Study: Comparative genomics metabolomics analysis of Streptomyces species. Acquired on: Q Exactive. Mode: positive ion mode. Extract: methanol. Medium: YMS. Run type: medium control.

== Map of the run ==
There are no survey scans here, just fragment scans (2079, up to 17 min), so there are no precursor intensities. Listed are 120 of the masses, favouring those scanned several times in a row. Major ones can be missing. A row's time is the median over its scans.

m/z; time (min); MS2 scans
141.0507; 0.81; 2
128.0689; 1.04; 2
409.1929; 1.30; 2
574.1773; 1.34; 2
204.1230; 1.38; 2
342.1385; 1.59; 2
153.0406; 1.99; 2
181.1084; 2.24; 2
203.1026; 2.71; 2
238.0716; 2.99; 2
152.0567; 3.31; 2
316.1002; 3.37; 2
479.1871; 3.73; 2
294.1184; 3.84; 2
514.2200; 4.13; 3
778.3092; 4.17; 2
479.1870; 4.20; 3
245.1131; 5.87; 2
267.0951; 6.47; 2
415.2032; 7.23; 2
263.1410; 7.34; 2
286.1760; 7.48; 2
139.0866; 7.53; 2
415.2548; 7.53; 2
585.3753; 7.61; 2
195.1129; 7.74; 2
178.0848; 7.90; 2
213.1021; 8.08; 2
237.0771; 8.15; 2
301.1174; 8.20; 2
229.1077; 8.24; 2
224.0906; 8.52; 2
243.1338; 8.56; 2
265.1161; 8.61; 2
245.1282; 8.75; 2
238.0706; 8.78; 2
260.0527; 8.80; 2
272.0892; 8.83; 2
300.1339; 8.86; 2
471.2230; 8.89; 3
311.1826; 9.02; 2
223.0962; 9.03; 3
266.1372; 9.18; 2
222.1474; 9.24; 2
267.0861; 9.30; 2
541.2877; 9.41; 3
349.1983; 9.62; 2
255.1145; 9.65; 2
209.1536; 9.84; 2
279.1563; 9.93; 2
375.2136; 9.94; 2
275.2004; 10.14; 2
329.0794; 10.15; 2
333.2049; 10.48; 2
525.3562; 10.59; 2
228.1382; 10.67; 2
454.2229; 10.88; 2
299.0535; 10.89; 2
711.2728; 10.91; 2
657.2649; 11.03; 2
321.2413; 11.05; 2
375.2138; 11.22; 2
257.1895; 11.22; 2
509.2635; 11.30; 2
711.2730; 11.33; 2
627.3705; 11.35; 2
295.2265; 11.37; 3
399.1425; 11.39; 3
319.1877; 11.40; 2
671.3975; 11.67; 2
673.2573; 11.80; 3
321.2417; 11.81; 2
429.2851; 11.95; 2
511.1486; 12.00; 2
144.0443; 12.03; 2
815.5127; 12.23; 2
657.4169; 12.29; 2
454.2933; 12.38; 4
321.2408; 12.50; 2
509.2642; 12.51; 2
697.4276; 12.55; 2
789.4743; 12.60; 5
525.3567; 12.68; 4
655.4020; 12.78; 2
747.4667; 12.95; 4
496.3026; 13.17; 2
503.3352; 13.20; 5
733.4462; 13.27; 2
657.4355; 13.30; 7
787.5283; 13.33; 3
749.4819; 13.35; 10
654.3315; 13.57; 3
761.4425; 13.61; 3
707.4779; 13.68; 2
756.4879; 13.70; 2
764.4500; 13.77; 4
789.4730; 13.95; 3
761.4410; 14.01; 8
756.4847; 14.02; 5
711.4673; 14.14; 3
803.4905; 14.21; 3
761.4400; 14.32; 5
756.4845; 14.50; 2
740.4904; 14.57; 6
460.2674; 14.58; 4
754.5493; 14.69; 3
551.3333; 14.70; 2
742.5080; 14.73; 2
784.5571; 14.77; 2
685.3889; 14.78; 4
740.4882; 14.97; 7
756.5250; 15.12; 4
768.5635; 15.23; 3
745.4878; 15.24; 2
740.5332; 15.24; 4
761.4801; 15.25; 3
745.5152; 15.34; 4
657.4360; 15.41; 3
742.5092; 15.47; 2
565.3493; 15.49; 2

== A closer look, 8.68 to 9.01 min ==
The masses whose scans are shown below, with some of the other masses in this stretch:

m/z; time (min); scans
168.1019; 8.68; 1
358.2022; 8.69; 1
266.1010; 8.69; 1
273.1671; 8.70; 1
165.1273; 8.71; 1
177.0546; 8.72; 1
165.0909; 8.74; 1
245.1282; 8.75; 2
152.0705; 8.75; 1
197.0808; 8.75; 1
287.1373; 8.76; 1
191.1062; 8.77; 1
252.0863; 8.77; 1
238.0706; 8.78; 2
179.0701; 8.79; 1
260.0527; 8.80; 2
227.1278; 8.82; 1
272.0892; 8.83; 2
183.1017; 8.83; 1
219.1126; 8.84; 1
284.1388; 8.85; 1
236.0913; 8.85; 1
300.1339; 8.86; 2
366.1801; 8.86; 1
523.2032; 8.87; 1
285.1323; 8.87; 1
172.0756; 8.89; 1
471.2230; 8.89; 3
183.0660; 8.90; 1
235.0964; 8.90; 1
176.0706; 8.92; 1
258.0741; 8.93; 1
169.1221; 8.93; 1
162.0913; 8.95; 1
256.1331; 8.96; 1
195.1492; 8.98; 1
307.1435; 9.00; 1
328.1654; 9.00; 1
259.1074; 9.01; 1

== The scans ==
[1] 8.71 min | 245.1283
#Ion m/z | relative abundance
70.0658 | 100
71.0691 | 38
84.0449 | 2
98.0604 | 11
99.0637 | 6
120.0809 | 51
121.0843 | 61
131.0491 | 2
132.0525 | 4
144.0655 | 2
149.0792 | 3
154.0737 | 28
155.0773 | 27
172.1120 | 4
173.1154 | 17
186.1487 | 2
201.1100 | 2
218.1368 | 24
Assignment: [M+H]+ of C14H16N2O2; probably cyclo(L-Phe-D-Pro), O=C1NC(Cc2ccccc2)C(=O)N2CCCC12 or a near isomer. (p = 0.88). Class: Carboxylic acids and derivatives.
Peaks:
70.0658 C4H8N+
98.0604 C5H8NO+
120.0809 C8H10N+
154.0737 C7H10N2O2+•

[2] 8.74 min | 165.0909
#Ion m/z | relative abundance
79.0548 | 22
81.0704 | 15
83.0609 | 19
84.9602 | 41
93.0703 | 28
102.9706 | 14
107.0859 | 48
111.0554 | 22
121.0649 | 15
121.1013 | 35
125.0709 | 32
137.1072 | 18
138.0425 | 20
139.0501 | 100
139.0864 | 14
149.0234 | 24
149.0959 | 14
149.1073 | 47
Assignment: Ion C10H13O2+, likely [M+H]+ of C10H12O2; structure open. Some main peaks are unassigned, so the spectrum may be mixed.

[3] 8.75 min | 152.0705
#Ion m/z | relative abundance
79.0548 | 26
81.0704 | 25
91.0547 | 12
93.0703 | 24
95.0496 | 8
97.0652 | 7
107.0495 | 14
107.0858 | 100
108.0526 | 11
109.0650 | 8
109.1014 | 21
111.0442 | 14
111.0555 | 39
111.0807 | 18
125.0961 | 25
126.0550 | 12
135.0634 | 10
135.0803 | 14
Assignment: Composition C8H10NO2+; not identified further. Some main peaks are unassigned, so the spectrum may be mixed.

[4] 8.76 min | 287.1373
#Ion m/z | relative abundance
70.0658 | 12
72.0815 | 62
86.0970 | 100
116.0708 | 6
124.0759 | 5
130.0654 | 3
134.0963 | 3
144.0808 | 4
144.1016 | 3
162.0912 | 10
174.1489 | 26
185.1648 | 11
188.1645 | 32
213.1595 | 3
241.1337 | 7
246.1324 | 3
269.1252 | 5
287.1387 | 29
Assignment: Ion formula probably C16H19N2O3+. (p = 0.72).
Peaks:
70.0658 C4H8N+
72.0815 C4H10N+
86.0970 C5H12N+
116.0708 C5H10NO2+
124.0759 C7H10NO+
144.0808 C10H10N+
162.0912 C10H12NO+
241.1337 C15H17N2O+ (loss of CH2O2)
287.1387 C16H19N2O3+ precursor

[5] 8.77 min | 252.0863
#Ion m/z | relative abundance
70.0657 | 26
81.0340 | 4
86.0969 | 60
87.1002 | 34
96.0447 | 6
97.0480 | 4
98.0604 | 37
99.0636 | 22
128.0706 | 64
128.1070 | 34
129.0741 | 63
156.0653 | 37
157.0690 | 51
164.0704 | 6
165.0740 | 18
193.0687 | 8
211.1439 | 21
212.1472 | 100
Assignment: By mass alone: 156.0653 C7H10NO3+, 128.0706 C6H10NO2+, 98.0604 C5H8NO+, 96.0447 C5H6NO+, 86.0969 C5H12N+, 70.0657 C4H8N+. Commonly read as 86.0969 (leucine or isoleucine immonium), 70.0657 (proline immonium), though other structures fit.

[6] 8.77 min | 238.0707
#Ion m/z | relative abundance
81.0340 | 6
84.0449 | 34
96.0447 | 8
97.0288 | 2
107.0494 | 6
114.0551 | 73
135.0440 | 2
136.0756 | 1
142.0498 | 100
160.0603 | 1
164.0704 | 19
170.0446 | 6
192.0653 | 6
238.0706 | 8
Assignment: [M+H]+ of C11H11NO5; best candidate, uncertain: O=C(CN1C(=O)CCC1C(=O)O)c1ccco1. (p = 0.69). Class: Carboxylic acids and derivatives.
Possible structures for C11H11NO5 [M+H]+ (probability):
O=C(CN1C(=O)CCC1C(=O)O)c1ccco1: 0.69
not listed: 0.31
Peaks:
81.0340 C5H5O+
84.0449 C4H6NO+
96.0447 C5H6NO+
107.0494 C7H7O+
114.0551 C5H8NO2+
142.0498 C6H8NO3+ (loss of C5H4O2)
164.0704 C9H10NO2+ (loss of C2H2O3)
170.0446 C7H8NO4+ (loss of C4H4O)
192.0653 C10H10NO3+ (loss of CH2O2)
238.0706 C11H12NO5+ precursor

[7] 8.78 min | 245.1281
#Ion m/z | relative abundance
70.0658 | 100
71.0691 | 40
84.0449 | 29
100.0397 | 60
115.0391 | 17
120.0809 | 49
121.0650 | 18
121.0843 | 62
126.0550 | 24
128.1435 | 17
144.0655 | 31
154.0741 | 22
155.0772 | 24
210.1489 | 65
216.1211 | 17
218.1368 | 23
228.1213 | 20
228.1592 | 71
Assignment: Tentatively cyclo(L-Phe-D-Pro), O=C1NC(Cc2ccccc2)C(=O)N2CCCC12 or a related isomer (C14H16N2O2, [M+H]+). Some main peaks are unassigned, so the spectrum may be mixed.

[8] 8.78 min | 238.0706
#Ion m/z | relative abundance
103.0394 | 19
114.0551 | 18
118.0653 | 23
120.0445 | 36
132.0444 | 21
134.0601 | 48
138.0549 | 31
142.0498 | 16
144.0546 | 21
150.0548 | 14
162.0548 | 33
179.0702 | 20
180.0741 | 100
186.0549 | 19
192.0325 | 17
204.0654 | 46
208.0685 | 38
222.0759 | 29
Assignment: Ion formula probably C11H12NO5+. This scan alone may not settle the call. (p = 0.81).
Peaks:
103.0394 C4H7O3+
114.0551 C5H8NO2+
118.0653 C8H8N+
120.0445 C7H6NO+
132.0444 C8H6NO+
134.0601 C8H8NO+
138.0549 C7H8NO2+
142.0498 C6H8NO3+ (loss of C5H4O2)
150.0548 C8H8NO2+ (loss of C3H4O3)
162.0548 C9H8NO2+ (loss of C2H4O3)
179.0702 C10H11O3+ (loss of CHNO2)

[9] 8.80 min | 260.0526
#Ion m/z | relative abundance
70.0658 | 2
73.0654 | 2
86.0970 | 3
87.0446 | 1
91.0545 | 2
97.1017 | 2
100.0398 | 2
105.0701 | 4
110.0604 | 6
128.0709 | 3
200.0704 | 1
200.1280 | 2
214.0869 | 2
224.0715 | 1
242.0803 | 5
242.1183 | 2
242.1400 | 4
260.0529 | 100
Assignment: Comes out with scan 6, and together they fit one molecule, C11H11NO5, as [M+H]+ there and [M+Na]+ here. That would make the ion C11H11NNaO5+.

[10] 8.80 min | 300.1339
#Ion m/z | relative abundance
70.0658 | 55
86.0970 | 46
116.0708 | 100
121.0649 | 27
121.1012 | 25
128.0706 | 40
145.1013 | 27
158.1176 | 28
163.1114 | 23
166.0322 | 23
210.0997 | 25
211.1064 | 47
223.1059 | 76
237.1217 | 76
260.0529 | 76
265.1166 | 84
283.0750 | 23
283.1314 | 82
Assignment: Ion C16H18N3O3+, likely [M+H]+ of C16H17N3O3; structure open. This scan alone may not settle the call. (p = 0.77).
Peaks:
70.0658 C4H8N+
86.0970 C5H12N+
116.0708 C5H10NO2+
121.0649 C8H9O+
121.1012 C9H13+
128.0706 C6H10NO2+
145.1013 C11H13+
163.1114 C11H15O+
210.0997 C10H14N2O3+•
283.1314 C16H17N3O2+•

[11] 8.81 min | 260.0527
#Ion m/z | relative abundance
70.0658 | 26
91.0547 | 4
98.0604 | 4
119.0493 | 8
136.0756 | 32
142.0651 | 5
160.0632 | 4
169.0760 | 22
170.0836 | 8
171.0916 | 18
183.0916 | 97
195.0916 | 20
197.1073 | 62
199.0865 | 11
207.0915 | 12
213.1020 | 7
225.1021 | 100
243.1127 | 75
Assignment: Elutes with scan 6, and together they fit one molecule, C11H11NO5, as [M+H]+ there and [M+Na]+ here. That would make the ion C11H11NNaO5+.

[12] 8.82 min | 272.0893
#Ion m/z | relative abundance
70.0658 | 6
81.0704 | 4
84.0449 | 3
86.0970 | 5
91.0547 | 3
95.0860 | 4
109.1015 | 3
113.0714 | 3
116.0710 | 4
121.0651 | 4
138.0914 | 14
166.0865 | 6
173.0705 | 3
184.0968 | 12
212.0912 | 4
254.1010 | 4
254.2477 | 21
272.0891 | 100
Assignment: Ion formula probably C13H15NNaO4+. This ion alone may not settle the call. (p = 0.52).
Peaks:
70.0658 C4H8N+
81.0704 C6H9+
84.0449 C4H6NO+
86.0970 C5H12N+
91.0547 C7H7+
95.0860 C7H11+
109.1015 C8H13+
116.0710 C5H10NO2+
121.0651 C8H9O+
138.0914 C8H12NO+
166.0865 C9H12NO2+
184.0968 C9H14NO3+ (loss of C4HNaO)
212.0912 C10H14NO4+ (loss of C3HNa)
272.0891 C13H15NNaO4+ precursor

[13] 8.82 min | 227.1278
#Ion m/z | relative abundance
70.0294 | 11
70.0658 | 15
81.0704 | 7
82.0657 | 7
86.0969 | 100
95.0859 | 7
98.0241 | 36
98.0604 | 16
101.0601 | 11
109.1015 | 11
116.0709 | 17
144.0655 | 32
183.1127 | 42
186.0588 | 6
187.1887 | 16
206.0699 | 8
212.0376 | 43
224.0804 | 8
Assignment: By mass alone: 109.1015 C8H13+, 101.0601 C5H9O2+, 95.0859 C7H11+, 86.0969 C5H12N+, 82.0657 C5H8N+, 81.0704 C6H9+. Commonly read as 86.0969 (leucine or isoleucine immonium), though other structures fit.

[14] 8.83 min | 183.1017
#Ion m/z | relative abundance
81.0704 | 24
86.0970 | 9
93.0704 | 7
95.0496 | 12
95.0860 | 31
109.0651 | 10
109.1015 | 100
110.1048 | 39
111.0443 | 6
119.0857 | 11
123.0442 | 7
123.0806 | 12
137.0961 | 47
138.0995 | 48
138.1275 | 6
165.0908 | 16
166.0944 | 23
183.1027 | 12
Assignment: Composition C10H15O3+; not identified further. This scan alone may not settle the call. (p = 0.97).
Peaks:
81.0704 C6H9+
93.0704 C7H9+ (loss of C3H6O3)
95.0496 C6H7O+ (loss of C4H8O2)
95.0860 C7H11+ (loss of C3H4O3)
109.0651 C7H9O+ (loss of C3H6O2)
109.1015 C8H13+ (loss of C2H2O3)
111.0443 C6H7O2+ (loss of C4H8O)
119.0857 C9H11+ (loss of CH2O2 + H2O)
123.0442 C7H7O2+ (loss of C3H8O)
123.0806 C8H11O+ (loss of C2H4O2)
137.0961 C9H13O+ (loss of CH2O2)
165.0908 C10H13O2+ (loss of H2O)
183.1027 C10H15O3+ precursor

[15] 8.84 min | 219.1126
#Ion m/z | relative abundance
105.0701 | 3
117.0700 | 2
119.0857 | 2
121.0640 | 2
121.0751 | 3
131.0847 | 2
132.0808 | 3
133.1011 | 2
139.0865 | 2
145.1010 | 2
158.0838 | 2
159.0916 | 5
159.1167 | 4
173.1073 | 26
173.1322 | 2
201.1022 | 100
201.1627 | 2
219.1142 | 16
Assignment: Ion C12H15N2O2+, likely [M+H]+ of C12H14N2O2; structure open. (p = 0.85).
Peaks:
159.0916 C10H11N2+ (loss of C2H4O2)
173.1073 C11H13N2+ (loss of CH2O2)
201.1022 C12H13N2O+ (loss of H2O)
219.1142 C12H15N2O2+ precursor

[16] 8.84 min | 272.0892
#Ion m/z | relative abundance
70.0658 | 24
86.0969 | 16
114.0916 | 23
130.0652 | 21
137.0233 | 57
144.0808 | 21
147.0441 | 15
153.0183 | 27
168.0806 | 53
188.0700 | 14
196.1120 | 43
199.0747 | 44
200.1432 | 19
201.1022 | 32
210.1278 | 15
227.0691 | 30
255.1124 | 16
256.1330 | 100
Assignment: Neutral losses: CH3NO to 227.0691. By mass alone: 144.0808 C10H10N+, 130.0652 C9H8N+, 114.0916 C6H12NO+, 86.0969 C5H12N+. Commonly read as 130.0652 (indole methylene), 86.0969 (leucine or isoleucine immonium), though other structures fit.

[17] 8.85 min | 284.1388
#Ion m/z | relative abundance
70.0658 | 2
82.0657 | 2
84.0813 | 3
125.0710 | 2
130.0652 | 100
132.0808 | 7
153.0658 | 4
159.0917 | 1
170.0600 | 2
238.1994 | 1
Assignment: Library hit: cyclo(L-Trp-L-Pro); C16H17N3O2; [M+H]+; O=C1NC(Cc2c[nH]c3ccccc23)C(=O)N2CCCC12. Regioisomers cannot be ruled out by MS2. Class: Carboxylic acids and derivatives.
Peaks:
70.0658 C4H8N+ pyrrolinium (proline/pyrrolidine immonium)
125.0710 C6H9N2O+
130.0652 C9H8N+ indolylmethyl (quinolinium)
132.0808 C9H10N+
153.0658 C7H9N2O2+
159.0917 C10H11N2+ tryptophan immonium
170.0600 C11H8NO+

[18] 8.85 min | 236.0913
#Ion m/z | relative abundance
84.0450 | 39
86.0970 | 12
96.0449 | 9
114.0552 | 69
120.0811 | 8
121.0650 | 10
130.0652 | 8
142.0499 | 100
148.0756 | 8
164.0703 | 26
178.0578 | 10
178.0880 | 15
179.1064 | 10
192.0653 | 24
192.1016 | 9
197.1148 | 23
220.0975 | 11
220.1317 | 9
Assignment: Ion formula probably C12H14NO4+. (p = 0.63).
Peaks:
84.0450 C4H6NO+
96.0449 C5H6NO+
114.0552 C5H8NO2+
120.0811 C8H10N+
121.0650 C8H9O+
130.0652 C9H8N+
142.0499 C6H8NO3+ (loss of C6H6O)
148.0756 C9H10NO+ (loss of C3H4O3)
164.0703 C9H10NO2+ (loss of C3H4O2)
192.0653 C10H10NO3+ (loss of C2H4O)
192.1016 C11H14NO2+ (loss of CO2)

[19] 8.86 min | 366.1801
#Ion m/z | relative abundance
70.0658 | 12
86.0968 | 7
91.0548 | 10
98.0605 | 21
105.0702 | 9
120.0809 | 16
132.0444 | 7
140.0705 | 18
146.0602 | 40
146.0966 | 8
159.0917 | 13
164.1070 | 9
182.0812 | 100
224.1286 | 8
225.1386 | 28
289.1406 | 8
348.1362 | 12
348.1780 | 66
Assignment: By mass alone: 164.1070 C10H14NO+, 159.0917 C10H11N2+, 146.0966 C10H12N+, 140.0705 C7H10NO2+, 120.0809 C8H10N+, 105.0702 C8H9+, 98.0605 C5H8NO+, 91.0548 C7H7+, 86.0968 C5H12N+. Commonly read as 120.0809 (phenylalanine immonium), though other structures fit.

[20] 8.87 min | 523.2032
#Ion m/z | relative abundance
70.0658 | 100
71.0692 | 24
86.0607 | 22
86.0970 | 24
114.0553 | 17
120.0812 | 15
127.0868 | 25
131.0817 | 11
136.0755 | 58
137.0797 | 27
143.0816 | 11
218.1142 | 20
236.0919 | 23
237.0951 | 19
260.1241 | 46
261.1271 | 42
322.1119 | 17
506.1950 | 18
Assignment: Ion C23H31N4O10+, likely [M+H]+ of C23H30N4O10; structure open. (p = 0.86).
Possible structures for C23H30N4O10 [M+H]+ (probability):
O=C(O)CCC(=O)NC(Cc1ccc(O)cc1)C(=O)NCC(=O)N1CCCC1C(=O)NC(CO)C(=O)O (in silico): 0.18
not listed: 0.82
Peaks:
70.0658 C4H8N+
86.0607 C4H8NO+
86.0970 C5H12N+
114.0553 C5H8NO2+
120.0812 C8H10N+
127.0868 C6H11N2O+
131.0817 C5H11N2O2+
136.0755 C8H10NO+
143.0816 C6H11N2O2+
218.1142 C8H16N3O4+
236.0919 C12H14NO4+
260.1241 C10H18N3O5+
261.1271 C19H17O+
322.1119 C10H18N4O8+•

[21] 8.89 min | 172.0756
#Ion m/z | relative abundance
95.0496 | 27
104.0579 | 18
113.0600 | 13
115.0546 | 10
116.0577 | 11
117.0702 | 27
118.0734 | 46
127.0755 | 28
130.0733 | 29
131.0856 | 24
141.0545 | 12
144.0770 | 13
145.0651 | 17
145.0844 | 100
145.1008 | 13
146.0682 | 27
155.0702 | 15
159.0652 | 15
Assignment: Ion formula probably C11H10NO+. This ion alone may not settle the call. Some main peaks are unassigned, so the spectrum may be mixed.

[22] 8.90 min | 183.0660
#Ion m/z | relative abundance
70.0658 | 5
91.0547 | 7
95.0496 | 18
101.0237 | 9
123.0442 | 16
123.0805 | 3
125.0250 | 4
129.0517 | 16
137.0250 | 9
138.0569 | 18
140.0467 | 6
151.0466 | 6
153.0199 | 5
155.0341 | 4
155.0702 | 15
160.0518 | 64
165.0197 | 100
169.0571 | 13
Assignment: Ion formula probably C9H11O4+. Some main peaks are unassigned, so the spectrum may be mixed.

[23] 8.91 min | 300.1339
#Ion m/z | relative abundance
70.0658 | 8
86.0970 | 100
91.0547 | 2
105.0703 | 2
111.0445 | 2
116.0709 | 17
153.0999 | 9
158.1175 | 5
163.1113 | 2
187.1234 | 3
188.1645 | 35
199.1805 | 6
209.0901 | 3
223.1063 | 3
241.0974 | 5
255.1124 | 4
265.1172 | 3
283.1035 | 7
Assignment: Ion C16H18N3O3+, likely [M+H]+ of C16H17N3O3; structure open. This scan alone may not settle the call. (p = 0.77).
Peaks:
70.0658 C4H8N+
86.0970 C5H12N+
116.0709 C5H10NO2+
241.0974 C14H13N2O2+ (loss of C2H5NO)

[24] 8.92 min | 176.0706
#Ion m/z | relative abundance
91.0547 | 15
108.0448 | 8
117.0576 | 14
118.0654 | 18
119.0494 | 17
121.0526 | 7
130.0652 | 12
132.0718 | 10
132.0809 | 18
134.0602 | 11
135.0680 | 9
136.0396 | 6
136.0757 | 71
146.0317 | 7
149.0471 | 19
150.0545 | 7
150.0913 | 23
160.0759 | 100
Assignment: Composition C10H10NO2+; not identified further. (p = 1.00).
Peaks:
91.0547 C7H7+ (loss of C3H3NO2)
108.0448 C6H6NO+ (loss of C4H4O)
117.0576 C8H7N+•
118.0654 C8H8N+ (loss of C2H2O2)
119.0494 C8H7O+ (loss of C2H3NO)
130.0652 C9H8N+ (loss of CH2O2)
132.0809 C9H10N+ (loss of CO2)
134.0602 C8H8NO+ (loss of C2H2O)
136.0396 C7H6NO2+ (loss of C3H4)
149.0471 C8H7NO2+•
150.0545 C8H8NO2+ (loss of C2H2)

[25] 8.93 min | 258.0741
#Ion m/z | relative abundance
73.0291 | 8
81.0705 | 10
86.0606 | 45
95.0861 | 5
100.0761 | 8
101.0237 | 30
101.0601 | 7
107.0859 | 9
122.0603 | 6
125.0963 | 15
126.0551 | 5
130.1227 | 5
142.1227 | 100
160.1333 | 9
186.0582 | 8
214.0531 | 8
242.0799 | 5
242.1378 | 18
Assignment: By mass alone: 122.0603 C7H8NO+, 107.0859 C8H11+, 101.0601 C5H9O2+, 101.0237 C4H5O3+, 100.0761 C5H10NO+, 95.0861 C7H11+, 86.0606 C4H8NO+, 81.0705 C6H9+.

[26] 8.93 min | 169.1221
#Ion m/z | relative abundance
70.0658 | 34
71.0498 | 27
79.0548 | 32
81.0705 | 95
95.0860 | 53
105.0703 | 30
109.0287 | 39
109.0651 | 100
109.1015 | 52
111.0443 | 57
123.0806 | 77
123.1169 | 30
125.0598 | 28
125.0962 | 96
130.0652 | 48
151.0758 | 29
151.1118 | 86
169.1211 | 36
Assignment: Neutral losses: H2O to 151.1118, CH2O2 to 123.1169, C2H6O to 123.0806, C2H4O2 to 109.1015. By mass alone: 151.1118 C10H15O+, 125.0962 C8H13O+, 125.0598 C7H9O2+, 123.1169 C9H15+, 123.0806 C8H11O+, 111.0443 C6H7O2+, 109.1015 C8H13+, 109.0651 C7H9O+, 95.0860 C7H11+, 81.0705 C6H9+, 79.0548 C6H7+.

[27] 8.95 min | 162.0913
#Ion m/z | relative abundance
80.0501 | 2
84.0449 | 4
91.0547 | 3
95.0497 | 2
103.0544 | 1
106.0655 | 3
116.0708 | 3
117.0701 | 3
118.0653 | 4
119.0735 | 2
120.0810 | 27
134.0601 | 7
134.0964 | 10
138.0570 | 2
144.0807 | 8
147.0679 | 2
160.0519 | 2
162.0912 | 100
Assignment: Composition C10H12NO+; not identified further. (p = 1.00).
Peaks:
80.0501 C5H6N+ (loss of C5H6O)
84.0449 C4H6NO+ (loss of C6H6)
91.0547 C7H7+ (loss of C3H5NO)
95.0497 C6H7O+ (loss of C4H5N)
103.0544 C8H7+ (loss of C2H5NO)
106.0655 C7H8N+ (loss of C3H4O)
117.0701 C9H9+ (loss of CH3NO)
118.0653 C8H8N+ (loss of C2H4O)
120.0810 C8H10N+ (loss of C2H2O)
134.0601 C8H8NO+ (loss of C2H4)
134.0964 C9H12N+ (loss of CO)
144.0807 C10H10N+ (loss of H2O)
162.0912 C10H12NO+ precursor

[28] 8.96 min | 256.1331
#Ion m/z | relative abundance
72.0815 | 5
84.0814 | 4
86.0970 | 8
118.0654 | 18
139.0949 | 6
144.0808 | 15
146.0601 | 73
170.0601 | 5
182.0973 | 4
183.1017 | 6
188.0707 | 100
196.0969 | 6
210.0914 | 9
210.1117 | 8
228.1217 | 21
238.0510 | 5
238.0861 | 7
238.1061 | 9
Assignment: Composition C16H18NO2+; not identified further. (p = 0.99).
Peaks:
72.0815 C4H10N+
86.0970 C5H12N+
118.0654 C8H8N+
144.0808 C10H10N+
146.0601 C9H8NO+
170.0601 C11H8NO+ (loss of C5H10O)
182.0973 C13H12N+ (loss of C3H6O2)
188.0707 C11H10NO2+ (loss of C5H8)
210.0914 C14H12NO+ (loss of C2H6O)

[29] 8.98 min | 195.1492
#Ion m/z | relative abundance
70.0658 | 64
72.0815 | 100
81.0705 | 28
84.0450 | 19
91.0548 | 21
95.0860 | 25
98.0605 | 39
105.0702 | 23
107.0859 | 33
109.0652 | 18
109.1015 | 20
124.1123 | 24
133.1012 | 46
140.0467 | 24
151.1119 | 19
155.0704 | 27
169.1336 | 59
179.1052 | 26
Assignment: Ion formula probably C11H19N2O+. This scan alone may not settle the call. (p = 0.89).
Peaks:
70.0658 C4H8N+
72.0815 C4H10N+
81.0705 C6H9+
84.0450 C4H6NO+
91.0548 C7H7+
95.0860 C7H11+
98.0605 C5H8NO+ (loss of C6H11N)
105.0702 C8H9+ (loss of C3H10N2O)
107.0859 C8H11+ (loss of C3H8N2O)
109.0652 C7H9O+ (loss of C4H10N2)
109.1015 C8H13+ (loss of C3H6N2O)
124.1123 C8H14N+ (loss of C3H5NO)
133.1012 C10H13+ (loss of CH6N2O)
151.1119 C10H15O+ (loss of CH4N2)
169.1336 C9H17N2O+ (loss of C2H2)

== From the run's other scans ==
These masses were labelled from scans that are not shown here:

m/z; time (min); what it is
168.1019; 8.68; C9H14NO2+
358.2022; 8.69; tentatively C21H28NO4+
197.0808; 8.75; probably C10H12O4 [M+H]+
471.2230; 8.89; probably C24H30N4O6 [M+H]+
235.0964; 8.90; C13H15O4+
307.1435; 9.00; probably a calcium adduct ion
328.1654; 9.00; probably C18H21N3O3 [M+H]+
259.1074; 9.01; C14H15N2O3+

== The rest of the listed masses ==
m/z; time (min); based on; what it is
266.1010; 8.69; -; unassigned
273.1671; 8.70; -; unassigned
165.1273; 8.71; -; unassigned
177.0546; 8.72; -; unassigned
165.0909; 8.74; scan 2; probably C10H12O2 [M+H]+ (the spectrum may be mixed)
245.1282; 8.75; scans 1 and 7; likely cyclo(L-Phe-D-Pro) or an isomer, C14H16N2O2 [M+H]+
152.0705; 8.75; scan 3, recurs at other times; probably C8H10NO2+ (the spectrum may be mixed) (perhaps background, or a peak's tail)
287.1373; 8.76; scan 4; tentatively C16H19N2O3+
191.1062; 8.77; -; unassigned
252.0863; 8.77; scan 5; unassigned
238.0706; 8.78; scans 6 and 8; tentatively O=C(CN1C(=O)CCC1C(=O)O)c1ccco1, C11H11NO5 [M+H]+
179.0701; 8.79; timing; probably [M+H-H2O]+ of the molecule that gives 197.0808 (C10H12O4)
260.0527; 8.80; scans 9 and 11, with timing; probably [M+Na]+ of the molecule that gives 238.0706 (tentatively O=C(CN1C(=O)CCC1C(=O)O)c1ccco1)
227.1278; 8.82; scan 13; unassigned
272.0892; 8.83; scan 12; tentatively C13H15NNaO4+
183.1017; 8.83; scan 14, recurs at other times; probably C10H15O3+ (perhaps background, or a peak's tail)
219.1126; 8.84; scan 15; probably C12H14N2O2 [M+H]+
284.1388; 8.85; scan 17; putatively cyclo(L-Trp-L-Pro), C16H17N3O2 [M+H]+
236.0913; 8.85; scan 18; tentatively C12H14NO4+
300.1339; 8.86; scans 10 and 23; probably C16H17N3O3 [M+H]+
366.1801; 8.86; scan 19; unassigned
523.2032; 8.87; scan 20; probably C23H30N4O10 [M+H]+
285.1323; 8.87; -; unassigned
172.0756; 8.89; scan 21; tentatively C11H10NO+ (the spectrum may be mixed)
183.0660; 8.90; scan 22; tentatively C9H11O4+ (the spectrum may be mixed)
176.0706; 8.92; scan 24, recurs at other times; C10H10NO2+ (perhaps background, or a peak's tail)
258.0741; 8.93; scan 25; unassigned
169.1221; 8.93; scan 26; unassigned
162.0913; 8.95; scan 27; C10H12NO+
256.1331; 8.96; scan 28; C16H18NO2+
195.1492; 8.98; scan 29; tentatively C11H19N2O+

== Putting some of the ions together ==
- At 8.75 min, 2 masses probably come from one molecule, C10H12O4: 197.0808 [M+H]+ and 179.0701 [M+H-H2O]+.
- At 8.78 min, 2 masses probably come from one molecule, tentatively O=C(CN1C(=O)CCC1C(=O)O)c1ccco1 (C11H11NO5): 238.0706 [M+H]+ and 260.0527 [M+Na]+.